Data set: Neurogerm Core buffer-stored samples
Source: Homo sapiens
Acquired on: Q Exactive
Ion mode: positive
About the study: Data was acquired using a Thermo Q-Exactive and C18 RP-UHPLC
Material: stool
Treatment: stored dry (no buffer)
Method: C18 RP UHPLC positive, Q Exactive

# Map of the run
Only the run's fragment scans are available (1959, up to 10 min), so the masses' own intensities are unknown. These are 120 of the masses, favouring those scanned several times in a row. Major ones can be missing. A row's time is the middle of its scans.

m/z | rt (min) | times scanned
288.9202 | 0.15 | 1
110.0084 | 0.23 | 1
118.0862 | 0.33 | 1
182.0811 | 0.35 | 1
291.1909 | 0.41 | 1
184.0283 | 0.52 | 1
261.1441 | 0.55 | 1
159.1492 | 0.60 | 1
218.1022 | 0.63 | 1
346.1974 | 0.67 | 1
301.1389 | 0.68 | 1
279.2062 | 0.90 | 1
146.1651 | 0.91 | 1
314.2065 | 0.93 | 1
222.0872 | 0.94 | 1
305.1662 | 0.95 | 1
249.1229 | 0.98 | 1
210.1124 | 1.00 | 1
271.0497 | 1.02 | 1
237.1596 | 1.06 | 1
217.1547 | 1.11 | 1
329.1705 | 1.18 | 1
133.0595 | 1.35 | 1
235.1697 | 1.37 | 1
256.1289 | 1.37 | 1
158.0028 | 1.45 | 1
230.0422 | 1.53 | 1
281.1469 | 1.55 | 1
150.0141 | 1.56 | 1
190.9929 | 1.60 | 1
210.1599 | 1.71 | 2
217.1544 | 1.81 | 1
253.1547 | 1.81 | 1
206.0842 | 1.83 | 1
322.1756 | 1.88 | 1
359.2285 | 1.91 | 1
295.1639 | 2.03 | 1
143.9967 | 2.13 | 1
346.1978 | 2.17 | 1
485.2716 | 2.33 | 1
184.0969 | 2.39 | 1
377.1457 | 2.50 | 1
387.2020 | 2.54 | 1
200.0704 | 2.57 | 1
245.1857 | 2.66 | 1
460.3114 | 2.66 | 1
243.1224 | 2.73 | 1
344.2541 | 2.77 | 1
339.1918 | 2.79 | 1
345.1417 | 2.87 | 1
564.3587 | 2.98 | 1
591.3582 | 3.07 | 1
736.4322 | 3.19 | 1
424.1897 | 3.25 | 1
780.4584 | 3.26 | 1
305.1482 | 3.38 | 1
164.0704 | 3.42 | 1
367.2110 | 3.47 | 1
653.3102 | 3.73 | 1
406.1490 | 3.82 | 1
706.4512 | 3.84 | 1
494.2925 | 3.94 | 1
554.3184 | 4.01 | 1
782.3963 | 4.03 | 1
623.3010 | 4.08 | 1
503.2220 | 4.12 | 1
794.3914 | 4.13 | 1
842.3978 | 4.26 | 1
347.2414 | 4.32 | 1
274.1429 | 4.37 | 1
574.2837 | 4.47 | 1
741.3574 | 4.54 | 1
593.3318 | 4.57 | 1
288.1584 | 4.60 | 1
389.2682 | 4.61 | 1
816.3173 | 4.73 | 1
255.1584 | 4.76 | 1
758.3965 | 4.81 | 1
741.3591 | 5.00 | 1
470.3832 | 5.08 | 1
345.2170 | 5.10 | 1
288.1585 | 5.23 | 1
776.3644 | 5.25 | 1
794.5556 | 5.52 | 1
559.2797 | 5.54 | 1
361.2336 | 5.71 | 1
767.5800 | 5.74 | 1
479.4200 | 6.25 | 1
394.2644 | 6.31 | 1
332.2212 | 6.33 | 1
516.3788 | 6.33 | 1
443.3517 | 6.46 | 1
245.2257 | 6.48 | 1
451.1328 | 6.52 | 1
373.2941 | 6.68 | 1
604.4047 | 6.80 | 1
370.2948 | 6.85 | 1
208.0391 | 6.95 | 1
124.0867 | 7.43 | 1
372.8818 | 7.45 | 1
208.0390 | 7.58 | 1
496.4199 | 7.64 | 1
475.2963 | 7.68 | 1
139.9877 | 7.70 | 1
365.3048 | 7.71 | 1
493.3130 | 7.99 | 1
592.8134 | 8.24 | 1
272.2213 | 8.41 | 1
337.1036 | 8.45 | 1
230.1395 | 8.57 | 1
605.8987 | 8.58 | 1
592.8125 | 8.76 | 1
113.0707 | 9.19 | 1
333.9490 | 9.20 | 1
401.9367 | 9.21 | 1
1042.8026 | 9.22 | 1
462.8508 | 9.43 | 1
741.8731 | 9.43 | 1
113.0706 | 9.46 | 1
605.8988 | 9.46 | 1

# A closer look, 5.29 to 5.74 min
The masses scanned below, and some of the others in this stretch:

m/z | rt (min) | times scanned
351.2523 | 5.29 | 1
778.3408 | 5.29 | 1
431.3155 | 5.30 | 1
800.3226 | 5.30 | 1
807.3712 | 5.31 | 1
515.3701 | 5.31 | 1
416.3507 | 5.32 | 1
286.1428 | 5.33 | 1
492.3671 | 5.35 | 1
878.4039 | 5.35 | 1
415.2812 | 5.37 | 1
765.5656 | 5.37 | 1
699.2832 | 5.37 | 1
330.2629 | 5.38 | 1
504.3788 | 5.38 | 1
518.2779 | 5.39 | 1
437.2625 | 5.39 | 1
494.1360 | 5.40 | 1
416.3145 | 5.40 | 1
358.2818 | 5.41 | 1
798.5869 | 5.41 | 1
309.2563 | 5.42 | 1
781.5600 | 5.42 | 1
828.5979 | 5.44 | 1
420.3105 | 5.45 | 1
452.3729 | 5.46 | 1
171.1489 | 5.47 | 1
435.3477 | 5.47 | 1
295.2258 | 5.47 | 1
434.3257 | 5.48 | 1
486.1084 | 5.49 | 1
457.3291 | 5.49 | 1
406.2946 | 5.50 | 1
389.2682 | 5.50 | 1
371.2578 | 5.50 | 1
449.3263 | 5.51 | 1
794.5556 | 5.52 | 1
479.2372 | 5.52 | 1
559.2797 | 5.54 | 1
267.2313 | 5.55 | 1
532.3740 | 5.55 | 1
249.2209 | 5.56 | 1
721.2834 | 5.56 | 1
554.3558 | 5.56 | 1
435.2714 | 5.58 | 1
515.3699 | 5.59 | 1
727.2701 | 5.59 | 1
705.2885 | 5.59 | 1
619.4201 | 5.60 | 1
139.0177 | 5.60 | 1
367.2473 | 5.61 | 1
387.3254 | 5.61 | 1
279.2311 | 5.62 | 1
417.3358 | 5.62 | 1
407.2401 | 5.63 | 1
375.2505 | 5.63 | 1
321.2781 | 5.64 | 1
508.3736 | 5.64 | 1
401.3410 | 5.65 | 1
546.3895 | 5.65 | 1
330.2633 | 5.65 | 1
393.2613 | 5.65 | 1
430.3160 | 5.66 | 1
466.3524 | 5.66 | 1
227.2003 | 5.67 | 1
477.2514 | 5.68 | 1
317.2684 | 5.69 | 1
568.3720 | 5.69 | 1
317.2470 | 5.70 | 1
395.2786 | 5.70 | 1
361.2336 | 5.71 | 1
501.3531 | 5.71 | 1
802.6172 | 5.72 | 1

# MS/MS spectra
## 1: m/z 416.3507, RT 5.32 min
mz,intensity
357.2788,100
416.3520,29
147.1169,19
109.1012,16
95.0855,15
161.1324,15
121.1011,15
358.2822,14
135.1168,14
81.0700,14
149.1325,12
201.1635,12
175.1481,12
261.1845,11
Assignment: Best ion formula, uncertain: C27H46NO2+. Confidence 0.86.
Peak formulas, by exact mass: 81.0700: C6H9+; 95.0855: C7H11+; 109.1012: C8H13+; 121.1011: C9H13+; 135.1168: C10H15+; 147.1169: C11H15+; 149.1325: C11H17+; 161.1324: C12H17+; 175.1481: C13H19+; 201.1635: C15H21+; 261.1845: C17H25O2+; 357.2788: C24H37O2+; 416.3520: C27H46NO2+ precursor

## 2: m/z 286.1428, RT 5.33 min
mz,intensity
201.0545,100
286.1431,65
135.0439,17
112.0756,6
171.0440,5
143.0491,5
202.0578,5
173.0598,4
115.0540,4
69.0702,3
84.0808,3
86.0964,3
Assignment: Neutral formula C17H19NO3 ([M+H]+); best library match Piperine, SMILES O=C(C=CC=Cc1ccc2c(c1)OCO2)N1CCCCC1.
Peak formulas, by exact mass: 69.0702: C5H9+; 84.0808: C5H10N+ tetrahydropyridinium (piperidine type); 86.0964: C5H12N+ from *N1CCCCC1; 112.0756: C6H10NO+ from *C(=O)N1CCCCC1; 115.0540: C9H7+; 135.0439: C8H7O2+; 143.0491: C10H7O+; 171.0440: C11H7O2+; 173.0598: C11H9O2+ from *C=CC=Cc1ccc2c(c1)OCO2; 201.0545: C12H9O3+ from *C(=O)C=CC=Cc1ccc2c(c1)OCO2; 286.1431: C17H20NO3+ precursor

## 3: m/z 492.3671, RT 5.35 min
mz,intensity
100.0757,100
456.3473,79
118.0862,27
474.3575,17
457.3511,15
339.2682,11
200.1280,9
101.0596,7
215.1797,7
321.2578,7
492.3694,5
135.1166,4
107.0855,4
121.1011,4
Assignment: Likely Val-DCA, CC(C)C(NC(=O)CCC(C)C1CCC2C3CCC4CC(O)CCC4(C)C3CC(O)C12C)C(=O)O or a close isomer (C29H49NO5, [M+H]+). Confidence 0.72.
Peak formulas, by exact mass: 100.0757: C5H10NO+; 101.0596: C5H9O2+; 107.0855: C8H11+; 118.0862: C5H12NO2+; 121.1011: C9H13+; 135.1166: C10H15+; 200.1280: C10H18NO3+; 215.1797: C16H23+; 456.3473: C29H46NO3+; 474.3575: C29H48NO4+; 492.3694: C29H50NO5+ precursor

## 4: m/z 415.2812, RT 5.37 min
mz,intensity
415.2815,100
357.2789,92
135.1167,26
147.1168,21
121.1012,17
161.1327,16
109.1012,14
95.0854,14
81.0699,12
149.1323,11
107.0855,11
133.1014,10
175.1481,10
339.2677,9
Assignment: [M+Na]+ of C24H40O4. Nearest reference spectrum ChenoDeoxyCholic acid, OC1CCC2(C)C(C1)CC(O)C1C2CCC2(C)C(C(C)CCC(=O)O)CCC12; the fit is partial, so an isomer is as likely. The spectrum does not separate it from Deoxycholic acid (CC(CCC(=O)O)C1CCC2C3CCC4CC(O)CCC4(C)C3CC(O)C12C).
Peak formulas, by exact mass: 95.0854: C7H11+; 107.0855: C8H11+; 109.1012: C8H13+; 121.1012: C9H13+; 133.1014: C10H13+; 135.1167: C10H15+; 147.1168: C11H15+; 149.1323: C11H17+; 161.1327: C12H17+; 175.1481: C13H19+; 357.2789: C24H37O2+; 415.2815: C24H40NaO4+ precursor

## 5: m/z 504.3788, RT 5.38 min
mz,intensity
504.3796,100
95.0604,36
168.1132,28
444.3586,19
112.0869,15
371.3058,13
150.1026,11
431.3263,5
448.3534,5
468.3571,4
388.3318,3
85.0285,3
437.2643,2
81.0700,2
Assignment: The ion is C29H50N3O4+. Confidence 0.96.
Peak formulas, by exact mass: 81.0700: C6H9+; 85.0285: C4H5O2+; 95.0604: C5H7N2+; 112.0869: C5H10N3+; 150.1026: C8H12N3+; 168.1132: C8H14N3O+; 371.3058: C24H39N2O+; 388.3318: C24H42N3O+; 431.3263: C26H43N2O3+; 444.3586: C27H46N3O2+; 448.3534: C26H46N3O3+; 468.3571: C29H46N3O2+; 504.3796: C29H50N3O4+ precursor

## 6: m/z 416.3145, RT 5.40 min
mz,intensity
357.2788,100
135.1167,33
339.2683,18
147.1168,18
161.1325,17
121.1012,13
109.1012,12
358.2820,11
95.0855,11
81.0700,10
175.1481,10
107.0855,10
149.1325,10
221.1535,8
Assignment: The ion is C26H42NO3+. Confidence 0.96.
Peak formulas, by exact mass: 81.0700: C6H9+; 95.0855: C7H11+; 107.0855: C8H11+; 109.1012: C8H13+; 121.1012: C9H13+; 135.1167: C10H15+; 147.1168: C11H15+; 149.1325: C11H17+; 161.1325: C12H17+; 175.1481: C13H19+; 221.1535: C14H21O2+; 339.2683: C24H35O+; 357.2788: C24H37O2+

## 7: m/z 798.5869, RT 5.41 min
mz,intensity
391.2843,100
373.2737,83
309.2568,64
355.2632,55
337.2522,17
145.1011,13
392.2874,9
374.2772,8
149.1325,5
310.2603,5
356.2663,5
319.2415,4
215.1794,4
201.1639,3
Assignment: [2M+NH4]+ of C24H38O4; best candidate, uncertain: 12-Ketolithocholic acid, CC(CCC(=O)O)C1CCC2C3CCC4CC(O)CCC4(C)C3CC(=O)C12C. Confidence 0.53. Class: Steroids and steroid derivatives. This ion alone may not settle the call.
Peak formulas, by exact mass: 145.1011: C11H13+; 149.1325: C11H17+; 215.1794: C16H23+; 309.2568: C23H33+; 319.2415: C24H31+; 337.2522: C24H33O+; 355.2632: C24H35O2+; 373.2737: C24H37O3+; 391.2843: C24H39O4+

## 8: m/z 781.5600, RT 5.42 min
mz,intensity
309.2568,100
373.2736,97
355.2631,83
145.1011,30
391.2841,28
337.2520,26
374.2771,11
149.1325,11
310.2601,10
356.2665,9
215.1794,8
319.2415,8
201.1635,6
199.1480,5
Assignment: Comes out with scan 7, and the two masses fit one molecule, C24H38O4, as [2M+NH4]+ there and [2M+H]+ here. That would make the ion C48H77O8+.
Peak formulas, by exact mass: 145.1011: C11H13+; 149.1325: C11H17+; 199.1480: C15H19+; 201.1635: C15H21+; 215.1794: C16H23+; 309.2568: C23H33+; 319.2415: C24H31+; 337.2520: C24H33O+; 355.2631: C24H35O2+; 373.2736: C24H37O3+; 391.2841: C24H39O4+

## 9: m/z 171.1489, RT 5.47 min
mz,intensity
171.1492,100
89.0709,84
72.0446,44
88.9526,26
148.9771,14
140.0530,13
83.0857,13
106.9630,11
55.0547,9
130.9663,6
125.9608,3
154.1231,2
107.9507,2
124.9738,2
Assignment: The ion is C9H19N2O+. Confidence 0.96.
Structure candidates for C9H18N2O [M+H]+, most likely first: 3-Cyclohexyl-1,1-dimethylurea, CN(C)C(=O)NC1CCCCC1, p=37%; none of these, p=63%
Peak formulas, by exact mass: 55.0547: C4H7+; 72.0446: C3H6NO+; 83.0857: C6H11+; 89.0709: C3H9N2O+; 171.1492: C9H19N2O+ precursor

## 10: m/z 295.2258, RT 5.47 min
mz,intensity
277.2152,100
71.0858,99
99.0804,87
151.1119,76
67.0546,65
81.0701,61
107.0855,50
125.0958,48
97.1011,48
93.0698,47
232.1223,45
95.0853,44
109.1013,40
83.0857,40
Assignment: The ion is C18H31O3+. Confidence 1.00.
Peak formulas, by exact mass: 67.0546: C5H7+; 71.0858: C5H11+; 81.0701: C6H9+; 83.0857: C6H11+; 93.0698: C7H9+; 95.0853: C7H11+; 97.1011: C7H13+; 99.0804: C6H11O+; 107.0855: C8H11+; 109.1013: C8H13+; 125.0958: C8H13O+; 151.1119: C10H15O+; 277.2152: C18H29O2+

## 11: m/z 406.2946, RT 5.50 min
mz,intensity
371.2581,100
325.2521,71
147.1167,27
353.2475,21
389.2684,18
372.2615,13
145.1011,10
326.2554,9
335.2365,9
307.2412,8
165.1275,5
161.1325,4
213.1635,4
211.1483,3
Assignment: The ion is C24H40NO4+. Confidence 1.00.
Peak formulas, by exact mass: 145.1011: C11H13+; 147.1167: C11H15+; 165.1275: C11H17O+; 307.2412: C23H31+; 325.2521: C23H33O+; 335.2365: C24H31O+; 353.2475: C24H33O2+; 371.2581: C24H35O3+; 389.2684: C24H37O4+

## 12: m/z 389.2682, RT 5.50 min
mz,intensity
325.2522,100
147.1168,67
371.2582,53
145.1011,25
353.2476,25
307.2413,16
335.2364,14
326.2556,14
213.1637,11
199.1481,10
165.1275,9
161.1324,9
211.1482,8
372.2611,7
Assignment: The ion is C24H37O4+. Confidence 1.00. Class: Steroids and steroid derivatives.
Peak formulas, by exact mass: 145.1011: C11H13+; 147.1168: C11H15+; 161.1324: C12H17+; 165.1275: C11H17O+; 199.1481: C15H19+; 211.1482: C16H19+; 213.1637: C16H21+; 307.2413: C23H31+; 325.2522: C23H33O+; 335.2364: C24H31O+; 353.2476: C24H33O2+; 371.2582: C24H35O3+

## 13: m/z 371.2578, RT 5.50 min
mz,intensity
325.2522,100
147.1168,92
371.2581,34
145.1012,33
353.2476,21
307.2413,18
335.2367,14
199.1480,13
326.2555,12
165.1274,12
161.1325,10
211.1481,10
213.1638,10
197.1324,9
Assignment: The ion is C24H35O3+. Confidence 1.00.
Peak formulas, by exact mass: 145.1012: C11H13+; 147.1168: C11H15+; 161.1325: C12H17+; 165.1274: C11H17O+; 197.1324: C15H17+; 199.1480: C15H19+; 211.1481: C16H19+; 213.1638: C16H21+; 307.2413: C23H31+; 325.2522: C23H33O+; 335.2367: C24H31O+; 353.2476: C24H33O2+; 371.2581: C24H35O3+ precursor

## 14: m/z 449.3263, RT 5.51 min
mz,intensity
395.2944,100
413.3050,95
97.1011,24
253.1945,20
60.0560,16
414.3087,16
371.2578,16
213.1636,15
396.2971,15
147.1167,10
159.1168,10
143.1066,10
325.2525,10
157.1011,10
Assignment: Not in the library, but it fragments like trihydroxycholestanoic acid (CC(CCCC(C)C1CCC2C3C(O)CC4CC(O)CCC4(C)C3CC(O)C12C)C(=O)O) offset by -2.0157 = -H2. Likely C27H44O5, observed as [M+H]+. The link is tentative.
Peak formulas, by exact mass: 97.1011: C7H13+; 147.1167: C11H15+; 157.1011: C12H13+; 159.1168: C12H15+; 213.1636: C16H21+; 395.2944: C27H39O2+; 413.3050: C27H41O3+

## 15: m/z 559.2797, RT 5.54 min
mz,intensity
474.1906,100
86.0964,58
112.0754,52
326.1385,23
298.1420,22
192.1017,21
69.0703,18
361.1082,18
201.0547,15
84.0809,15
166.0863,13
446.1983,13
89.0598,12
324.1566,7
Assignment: C33H39N2O6+; most likely C33H38N2O6 as [M+H]+. No structure assigned. Confidence 0.97. Class: Benzodioxoles.
Peak formulas, by exact mass: 69.0703: C5H9+; 84.0809: C5H10N+; 86.0964: C5H12N+; 112.0754: C6H10NO+; 166.0863: C9H12NO2+; 192.1017: C11H14NO2+; 201.0547: C12H9O3+; 298.1420: C15H22O6+•; 326.1385: C19H20NO4+; 361.1082: C22H17O5+; 446.1983: C30H26N2O2+•; 474.1906: C28H28NO6+

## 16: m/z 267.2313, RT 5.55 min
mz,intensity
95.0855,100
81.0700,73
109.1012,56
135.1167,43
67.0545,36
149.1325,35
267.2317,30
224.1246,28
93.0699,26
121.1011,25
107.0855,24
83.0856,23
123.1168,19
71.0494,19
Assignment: The ion is C17H31O2+. Confidence 0.99.
Peak formulas, by exact mass: 67.0545: C5H7+; 71.0494: C4H7O+; 81.0700: C6H9+; 83.0856: C6H11+; 93.0699: C7H9+; 95.0855: C7H11+; 107.0855: C8H11+; 109.1012: C8H13+; 121.1011: C9H13+; 123.1168: C9H15+; 135.1167: C10H15+; 149.1325: C11H17+; 267.2317: C17H31O2+ precursor

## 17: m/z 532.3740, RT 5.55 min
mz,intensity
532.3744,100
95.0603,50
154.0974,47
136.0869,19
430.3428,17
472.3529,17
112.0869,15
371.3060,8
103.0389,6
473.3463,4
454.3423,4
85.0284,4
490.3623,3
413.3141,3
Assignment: Best ion formula, uncertain: C30H50N3O5+. This ion alone may not settle the call. Confidence 0.73.
Peak formulas, by exact mass: 85.0284: C4H5O2+; 95.0603: C5H7N2+; 103.0389: C4H7O3+; 112.0869: C5H10N3+; 136.0869: C7H10N3+; 154.0974: C7H12N3O+; 371.3060: C24H39N2O+; 430.3428: C26H44N3O2+; 454.3423: C28H44N3O2+; 472.3529: C28H46N3O3+; 490.3623: C28H48N3O4+; 532.3744: C30H50N3O5+ precursor

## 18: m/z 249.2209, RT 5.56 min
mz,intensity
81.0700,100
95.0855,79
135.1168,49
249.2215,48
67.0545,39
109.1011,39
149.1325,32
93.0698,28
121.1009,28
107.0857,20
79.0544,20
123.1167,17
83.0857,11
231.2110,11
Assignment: The ion is C17H29O+. Confidence 1.00.
Peak formulas, by exact mass: 67.0545: C5H7+; 79.0544: C6H7+; 81.0700: C6H9+; 83.0857: C6H11+; 93.0698: C7H9+; 95.0855: C7H11+; 107.0857: C8H11+; 109.1011: C8H13+; 121.1009: C9H13+; 123.1167: C9H15+; 135.1168: C10H15+; 149.1325: C11H17+; 231.2110: C17H27+; 249.2215: C17H29O+ precursor

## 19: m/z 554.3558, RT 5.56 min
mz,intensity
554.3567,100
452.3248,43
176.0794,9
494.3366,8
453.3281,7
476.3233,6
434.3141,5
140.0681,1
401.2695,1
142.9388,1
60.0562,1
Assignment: Best ion formula, uncertain: C30H49N3NaO5+. Confidence 0.74.
Peak formulas, by exact mass: 176.0794: C7H11N3NaO+; 434.3141: C26H41N3NaO+; 476.3233: C28H43N3NaO2+; 554.3567: C30H49N3NaO5+ precursor

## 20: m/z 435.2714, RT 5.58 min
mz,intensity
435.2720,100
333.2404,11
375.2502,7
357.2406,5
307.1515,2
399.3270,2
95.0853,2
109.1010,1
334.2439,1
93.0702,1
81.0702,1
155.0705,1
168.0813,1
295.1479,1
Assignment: C23H40NaO6+; most likely C23H40O6 as [M+Na]+. No structure assigned. Confidence 0.92.
Peak formulas, by exact mass: 81.0702: C6H9+; 93.0702: C7H9+; 95.0853: C7H11+; 109.1010: C8H13+; 155.0705: C8H11O3+; 307.1515: C15H24NaO5+; 333.2404: C19H34NaO3+; 375.2502: C21H36NaO4+; 435.2720: C23H40NaO6+ precursor

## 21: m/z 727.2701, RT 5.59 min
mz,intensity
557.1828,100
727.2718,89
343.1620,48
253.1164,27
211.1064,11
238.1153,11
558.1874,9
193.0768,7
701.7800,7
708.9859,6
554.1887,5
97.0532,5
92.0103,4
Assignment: C36H44N6NaO5S2+; most likely C36H44N6O5S2 as [M+Na]+. No structure assigned. This ion alone may not settle the call. Confidence 0.91.
Peak formulas, by exact mass: 92.0103: C3H3NNaO+; 211.1064: C8H13N5O2+•; 727.2718: C36H44N6NaO5S2+ precursor

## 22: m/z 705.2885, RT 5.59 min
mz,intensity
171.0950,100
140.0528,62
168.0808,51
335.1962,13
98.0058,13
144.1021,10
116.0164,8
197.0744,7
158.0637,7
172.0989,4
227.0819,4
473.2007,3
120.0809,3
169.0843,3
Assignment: Comes out with scan 21, and together they fit one molecule, C36H44N6O5S2, as [M+Na]+ there and [M+H]+ here. So this ion is probably C36H45N6O5S2+.
Peak formulas, by exact mass: 98.0058: C4H4NS+; 116.0164: C4H6NOS+; 140.0528: C7H10NS+; 144.1021: C7H14NO2+; 158.0637: C7H12NOS+; 171.0950: C8H15N2S+; 197.0744: C9H13N2OS+

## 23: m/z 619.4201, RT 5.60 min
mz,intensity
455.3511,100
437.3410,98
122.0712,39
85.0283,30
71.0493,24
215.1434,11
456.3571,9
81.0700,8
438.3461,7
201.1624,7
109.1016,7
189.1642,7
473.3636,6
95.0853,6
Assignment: C36H59O8+; most likely C36H58O8 as [M+H]+. No structure assigned. Confidence 0.93.
Peak formulas, by exact mass: 71.0493: C4H7O+; 81.0700: C6H9+; 85.0283: C4H5O2+; 95.0853: C7H11+; 109.1016: C8H13+; 189.1642: C14H21+; 215.1434: C15H19O+; 437.3410: C30H45O2+; 455.3511: C30H47O3+; 473.3636: C30H49O4+

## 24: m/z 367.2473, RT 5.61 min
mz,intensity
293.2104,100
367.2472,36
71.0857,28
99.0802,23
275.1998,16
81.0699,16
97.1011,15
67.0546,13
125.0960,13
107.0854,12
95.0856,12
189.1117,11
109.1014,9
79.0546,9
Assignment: The ion is C21H35O5+. Confidence 0.96.
Peak formulas, by exact mass: 67.0546: C5H7+; 71.0857: C5H11+; 79.0546: C6H7+; 81.0699: C6H9+; 95.0856: C7H11+; 97.1011: C7H13+; 99.0802: C6H11O+; 107.0854: C8H11+; 109.1014: C8H13+; 125.0960: C8H13O+; 189.1117: C9H17O4+; 275.1998: C18H27O2+; 293.2104: C18H29O3+; 367.2472: C21H35O5+ precursor

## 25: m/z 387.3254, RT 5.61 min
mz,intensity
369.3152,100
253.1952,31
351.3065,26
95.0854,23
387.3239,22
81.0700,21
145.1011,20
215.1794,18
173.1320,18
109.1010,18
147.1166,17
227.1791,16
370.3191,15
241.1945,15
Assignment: C26H43O2+; most likely C26H46O4 as [M+H-2H2O]+. No structure assigned. Confidence 0.85.
Structure candidates, most likely first: CCC(O)CCC(C)C1CCC2C3C(O)CC4CC(O)CCC4(C)C3CC(O)C12C as [M+H-2H2O]+, p=15%; CC(CCC(C)(C)O)C1CCC2C3C(O)CC4CC(O)CCC4(C)C3CC(O)C12C as [M+H-2H2O]+, p=15%; C=C(C)CCC(C)C1CCC2C3C(O)CC4CC(O)CCC4(C)C3CC(O)C12C as [M+H-H2O]+, p=7%; none of these, p=63%
Peak formulas, by exact mass: 81.0700: C6H9+; 95.0854: C7H11+; 109.1010: C8H13+; 145.1011: C11H13+; 147.1166: C11H15+; 173.1320: C13H17+; 215.1794: C16H23+; 227.1791: C17H23+; 241.1945: C18H25+; 369.3152: C26H41O+; 387.3239: C26H43O2+ precursor

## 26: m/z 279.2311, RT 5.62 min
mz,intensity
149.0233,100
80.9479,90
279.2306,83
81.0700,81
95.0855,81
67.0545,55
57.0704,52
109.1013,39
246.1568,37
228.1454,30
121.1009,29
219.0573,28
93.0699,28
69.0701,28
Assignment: Best ion formula, uncertain: C18H31O2+. Confidence 0.90.
Peak formulas, by exact mass: 57.0704: C4H9+; 67.0545: C5H7+; 69.0701: C5H9+; 81.0700: C6H9+; 93.0699: C7H9+; 95.0855: C7H11+; 109.1013: C8H13+; 121.1009: C9H13+; 279.2306: C18H31O2+ precursor

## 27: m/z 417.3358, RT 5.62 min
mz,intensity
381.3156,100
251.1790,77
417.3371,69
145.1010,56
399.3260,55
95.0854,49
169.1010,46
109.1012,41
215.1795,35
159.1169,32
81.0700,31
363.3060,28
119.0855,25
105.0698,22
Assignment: The ion is C27H45O3+. Confidence 1.00.
Peak formulas, by exact mass: 81.0700: C6H9+; 95.0854: C7H11+; 105.0698: C8H9+; 109.1012: C8H13+; 119.0855: C9H11+; 145.1010: C11H13+; 159.1169: C12H15+; 169.1010: C13H13+; 215.1795: C16H23+; 363.3060: C27H39+; 381.3156: C27H41O+; 399.3260: C27H43O2+; 417.3371: C27H45O3+ precursor

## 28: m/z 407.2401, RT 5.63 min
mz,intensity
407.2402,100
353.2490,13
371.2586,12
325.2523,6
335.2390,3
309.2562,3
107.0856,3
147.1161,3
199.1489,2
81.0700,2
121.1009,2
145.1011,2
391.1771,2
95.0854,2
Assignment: Best ion formula, uncertain: C21H36NaO6+. This spectrum alone may not be enough to confirm it.

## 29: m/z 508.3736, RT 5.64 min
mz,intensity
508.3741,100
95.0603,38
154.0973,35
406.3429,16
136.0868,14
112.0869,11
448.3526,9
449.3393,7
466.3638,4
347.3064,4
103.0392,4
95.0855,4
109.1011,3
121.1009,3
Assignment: Best ion formula, uncertain: C28H50N3O5+. Confidence 0.83.
Peak formulas, by exact mass: 95.0603: C5H7N2+; 95.0855: C7H11+; 103.0392: C4H7O3+; 109.1011: C8H13+; 112.0869: C5H10N3+; 121.1009: C9H13+; 136.0868: C7H10N3+; 154.0973: C7H12N3O+; 347.3064: C22H39N2O+; 406.3429: C24H44N3O2+; 448.3526: C26H46N3O3+; 449.3393: C26H45N2O4+; 466.3638: C26H48N3O4+; 508.3741: C28H50N3O5+ precursor

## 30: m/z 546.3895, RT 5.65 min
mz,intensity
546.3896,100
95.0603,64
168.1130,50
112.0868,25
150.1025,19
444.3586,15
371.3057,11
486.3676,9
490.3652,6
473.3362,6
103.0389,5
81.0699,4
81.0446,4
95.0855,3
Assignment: C31H52N3O5+; most likely C31H51N3O5 as [M+H]+. No structure assigned. Confidence 0.82.
Peak formulas, by exact mass: 81.0446: C4H5N2+; 81.0699: C6H9+; 95.0603: C5H7N2+; 95.0855: C7H11+; 103.0389: C4H7O3+; 112.0868: C5H10N3+; 150.1025: C8H12N3+; 168.1130: C8H14N3O+; 371.3057: C24H39N2O+; 444.3586: C27H46N3O2+; 473.3362: C28H45N2O4+; 486.3676: C29H48N3O3+; 546.3896: C31H52N3O5+ precursor

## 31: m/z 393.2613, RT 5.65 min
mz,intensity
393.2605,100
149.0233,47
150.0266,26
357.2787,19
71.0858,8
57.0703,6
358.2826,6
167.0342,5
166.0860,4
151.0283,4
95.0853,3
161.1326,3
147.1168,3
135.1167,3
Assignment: Low-mass fragments fit 161.1326 C12H17+, 147.1168 C11H15+, 135.1167 C10H15+, 95.0853 C7H11+, 71.0858 C5H11+, 57.0703 C4H9+. No formula scored well. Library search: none.

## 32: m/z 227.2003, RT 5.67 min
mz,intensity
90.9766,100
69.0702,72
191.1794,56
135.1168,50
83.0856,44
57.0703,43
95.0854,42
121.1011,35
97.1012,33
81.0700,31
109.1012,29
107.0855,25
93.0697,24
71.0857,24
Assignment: C14H27O2+; most likely C14H26O2 as [M+H]+. No structure assigned. Confidence 0.93.
Peak formulas, by exact mass: 57.0703: C4H9+; 69.0702: C5H9+; 71.0857: C5H11+; 81.0700: C6H9+; 83.0856: C6H11+; 93.0697: C7H9+; 95.0854: C7H11+; 97.1012: C7H13+; 107.0855: C8H11+; 109.1012: C8H13+; 121.1011: C9H13+; 191.1794: C14H23+

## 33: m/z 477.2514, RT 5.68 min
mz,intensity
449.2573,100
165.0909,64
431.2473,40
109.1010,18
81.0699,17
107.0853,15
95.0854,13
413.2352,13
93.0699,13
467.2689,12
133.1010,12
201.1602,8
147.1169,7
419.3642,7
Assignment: Neutral losses: CO to 449.2573, CH2O2 to 431.2473, CH2O2 + H2O to 413.2352. Low-mass fragments fit 147.1169 C11H15+, 133.1010 C10H13+, 109.1010 C8H13+, 107.0853 C8H11+, 95.0854 C7H11+, 93.0699 C7H9+, 81.0699 C6H9+. No formula scored well. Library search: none.

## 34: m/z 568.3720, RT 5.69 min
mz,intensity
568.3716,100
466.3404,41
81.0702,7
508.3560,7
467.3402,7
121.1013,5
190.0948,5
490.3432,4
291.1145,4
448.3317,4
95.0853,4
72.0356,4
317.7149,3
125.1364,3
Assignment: Comes out with scan 30, and the two masses fit one molecule, C31H51N3O5, as [M+H]+ there and [M+Na]+ here. That would make the ion C31H51N3NaO5+.
Peak formulas, by exact mass: 81.0702: C6H9+; 95.0853: C7H11+; 121.1013: C9H13+; 190.0948: C8H13N3NaO+; 467.3402: C30H45NO3+•; 490.3432: C31H44N3O2+; 568.3716: C31H51N3NaO5+ precursor

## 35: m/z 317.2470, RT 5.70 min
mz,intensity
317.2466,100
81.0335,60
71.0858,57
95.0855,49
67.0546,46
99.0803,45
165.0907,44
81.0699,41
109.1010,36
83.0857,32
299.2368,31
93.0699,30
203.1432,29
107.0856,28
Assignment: The ion is C21H33O2+. Confidence 0.99.
Peak formulas, by exact mass: 67.0546: C5H7+; 71.0858: C5H11+; 81.0335: C5H5O+; 81.0699: C6H9+; 83.0857: C6H11+; 93.0699: C7H9+; 95.0855: C7H11+; 99.0803: C6H11O+; 107.0856: C8H11+; 109.1010: C8H13+; 165.0907: C10H13O2+; 203.1432: C14H19O+; 299.2368: C21H31O+; 317.2466: C21H33O2+ precursor

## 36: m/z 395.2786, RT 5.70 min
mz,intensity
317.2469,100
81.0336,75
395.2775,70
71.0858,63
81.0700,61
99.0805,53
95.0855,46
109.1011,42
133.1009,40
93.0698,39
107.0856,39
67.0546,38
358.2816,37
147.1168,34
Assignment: Formula candidates: C23H39O5+, score 0.86. Under C23H39O5+: assigned product ions: 317.2469 C21H33O2+, 147.1168 C11H15+, 133.1009 C10H13+, 109.1011 C8H13+, 107.0856 C8H11+, 99.0805 C6H11O+, 95.0855 C7H11+, 93.0698 C7H9+, 81.0700 C6H9+, 81.0336 C5H5O+, 71.0858 C5H11+, 67.0546 C5H7+. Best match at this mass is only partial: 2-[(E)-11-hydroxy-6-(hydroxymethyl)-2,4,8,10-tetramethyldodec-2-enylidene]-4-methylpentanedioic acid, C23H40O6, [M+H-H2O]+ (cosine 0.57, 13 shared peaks).

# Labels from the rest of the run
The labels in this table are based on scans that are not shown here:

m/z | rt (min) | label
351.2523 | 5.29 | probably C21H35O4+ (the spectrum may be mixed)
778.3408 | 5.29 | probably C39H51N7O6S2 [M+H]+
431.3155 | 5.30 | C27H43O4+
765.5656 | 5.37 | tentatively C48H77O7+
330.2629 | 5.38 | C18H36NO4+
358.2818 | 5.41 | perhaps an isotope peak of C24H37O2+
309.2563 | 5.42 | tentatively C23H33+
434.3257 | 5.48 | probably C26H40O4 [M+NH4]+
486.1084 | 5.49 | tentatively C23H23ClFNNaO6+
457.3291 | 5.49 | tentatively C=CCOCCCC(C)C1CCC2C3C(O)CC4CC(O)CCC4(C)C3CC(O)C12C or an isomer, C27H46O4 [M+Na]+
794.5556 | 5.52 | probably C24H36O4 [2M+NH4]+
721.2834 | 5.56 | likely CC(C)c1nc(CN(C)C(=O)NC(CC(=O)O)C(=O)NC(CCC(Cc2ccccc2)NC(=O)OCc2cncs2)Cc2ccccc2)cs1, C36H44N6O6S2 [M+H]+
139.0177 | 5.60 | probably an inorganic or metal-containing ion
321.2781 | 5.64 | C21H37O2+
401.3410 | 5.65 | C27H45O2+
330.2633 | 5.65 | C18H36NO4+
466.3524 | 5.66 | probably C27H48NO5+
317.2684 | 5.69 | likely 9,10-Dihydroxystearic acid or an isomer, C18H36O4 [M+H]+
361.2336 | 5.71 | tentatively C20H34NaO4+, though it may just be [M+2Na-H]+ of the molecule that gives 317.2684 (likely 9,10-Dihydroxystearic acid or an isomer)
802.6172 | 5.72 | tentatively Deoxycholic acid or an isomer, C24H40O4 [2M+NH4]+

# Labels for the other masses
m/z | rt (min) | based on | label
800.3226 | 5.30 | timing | probably [M+Na]+ of the molecule that gives 778.3408 (C39H51N7O6S2)
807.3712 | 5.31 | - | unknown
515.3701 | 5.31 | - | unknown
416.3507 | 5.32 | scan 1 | tentatively C27H46NO2+
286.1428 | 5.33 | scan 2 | putatively Piperine, C17H19NO3 [M+H]+
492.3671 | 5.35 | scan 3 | likely Val-DCA or an isomer, C29H49NO5 [M+H]+
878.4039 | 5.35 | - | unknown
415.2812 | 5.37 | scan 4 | tentatively ChenoDeoxyCholic acid or an isomer, C24H40O4 [M+Na]+
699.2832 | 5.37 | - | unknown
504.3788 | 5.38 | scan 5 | C29H50N3O4+
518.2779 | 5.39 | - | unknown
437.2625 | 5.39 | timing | probably [M+2Na-H]+ of the molecule that gives 415.2812 (tentatively ChenoDeoxyCholic acid or an isomer)
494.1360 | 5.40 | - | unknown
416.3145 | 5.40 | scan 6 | C26H42NO3+
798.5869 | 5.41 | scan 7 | tentatively 12-Ketolithocholic acid, C24H38O4 [2M+NH4]+
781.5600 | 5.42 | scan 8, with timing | probably [2M+H]+ of the molecule that gives 798.5869 (tentatively 12-Ketolithocholic acid)
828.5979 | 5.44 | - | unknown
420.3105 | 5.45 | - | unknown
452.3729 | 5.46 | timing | probably [M+NH4]+ of the molecule that gives 457.3291 (C27H46O4)
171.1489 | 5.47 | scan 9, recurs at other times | C9H19N2O+ (perhaps background, or a peak's tail)
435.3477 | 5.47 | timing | probably [M+H]+ of the molecule that gives 457.3291 (C27H46O4)
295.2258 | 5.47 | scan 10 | C18H31O3+
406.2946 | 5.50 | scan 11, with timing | probably [M+NH4]+ of the molecule that gives 794.5556 (C24H36O4)
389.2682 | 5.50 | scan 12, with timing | probably [M+H]+ of the molecule that gives 794.5556 (C24H36O4)
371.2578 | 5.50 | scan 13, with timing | probably [M+H-H2O]+ of the molecule that gives 794.5556 (C24H36O4)
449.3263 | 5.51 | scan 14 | probably C27H44O5 [M+H]+
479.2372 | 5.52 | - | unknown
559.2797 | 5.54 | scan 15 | probably C33H38N2O6 [M+H]+
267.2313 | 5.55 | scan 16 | C17H31O2+
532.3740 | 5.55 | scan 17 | tentatively C30H50N3O5+
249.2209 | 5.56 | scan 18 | C17H29O+
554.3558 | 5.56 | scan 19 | tentatively C30H49N3NaO5+
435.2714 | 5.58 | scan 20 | probably C23H40O6 [M+Na]+
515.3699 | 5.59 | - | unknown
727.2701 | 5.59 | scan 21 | probably C36H44N6O5S2 [M+Na]+
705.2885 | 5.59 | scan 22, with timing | probably [M+H]+ of the molecule that gives 727.2701 (C36H44N6O5S2)
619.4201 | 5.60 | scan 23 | probably C36H58O8 [M+H]+
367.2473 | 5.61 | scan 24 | C21H35O5+
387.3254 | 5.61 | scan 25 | probably C26H46O4 [M+H-2H2O]+
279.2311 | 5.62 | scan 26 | tentatively C18H31O2+
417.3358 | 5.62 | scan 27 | C27H45O3+
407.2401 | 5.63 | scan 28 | tentatively C21H36NaO6+
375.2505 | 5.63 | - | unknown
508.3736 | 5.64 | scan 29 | tentatively C28H50N3O5+
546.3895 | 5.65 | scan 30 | probably C31H51N3O5 [M+H]+
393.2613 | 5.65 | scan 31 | unknown
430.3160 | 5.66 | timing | probably [M+NH4]+ of the molecule that gives 435.2714 (C23H40O6)
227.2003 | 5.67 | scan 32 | probably C14H26O2 [M+H]+
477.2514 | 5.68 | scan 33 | unknown
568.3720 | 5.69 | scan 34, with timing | probably [M+Na]+ of the molecule that gives 546.3895 (C31H51N3O5)
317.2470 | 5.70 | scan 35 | C21H33O2+
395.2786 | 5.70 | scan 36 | unknown
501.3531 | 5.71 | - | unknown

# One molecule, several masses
- At 5.29 min, 2 masses probably come from one molecule, C39H51N7O6S2: 778.3408 [M+H]+ and 800.3226 [M+Na]+.
- At 5.37 min, 2 masses probably come from one molecule, tentatively ChenoDeoxyCholic acid or an isomer (C24H40O4): 415.2812 [M+Na]+ and 437.2625 [M+2Na-H]+.
- At 5.41 min, 2 masses probably come from one molecule, tentatively 12-Ketolithocholic acid (C24H38O4): 798.5869 [2M+NH4]+ and 781.5600 [2M+H]+.
- At 5.49 min, 3 masses probably come from one molecule, tentatively C=CCOCCCC(C)C1CCC2C3C(O)CC4CC(O)CCC4(C)C3CC(O)C12C or an isomer (C27H46O4): 457.3291 [M+Na]+, 435.3477 [M+H]+ and 452.3729 [M+NH4]+.
- At 5.52 min, 4 masses probably come from one molecule, C24H36O4: 794.5556 [2M+NH4]+, 389.2682 [M+H]+, 406.2946 [M+NH4]+ and 371.2578 [M+H-H2O]+.
- At 5.58 min, 2 masses probably come from one molecule, C23H40O6: 435.2714 [M+Na]+ and 430.3160 [M+NH4]+.
- At 5.59 min, 2 masses probably come from one molecule, C36H44N6O5S2: 727.2701 [M+Na]+ and 705.2885 [M+H]+.
- At 5.65 min, 2 masses probably come from one molecule, C31H51N3O5: 546.3895 [M+H]+ and 568.3720 [M+Na]+.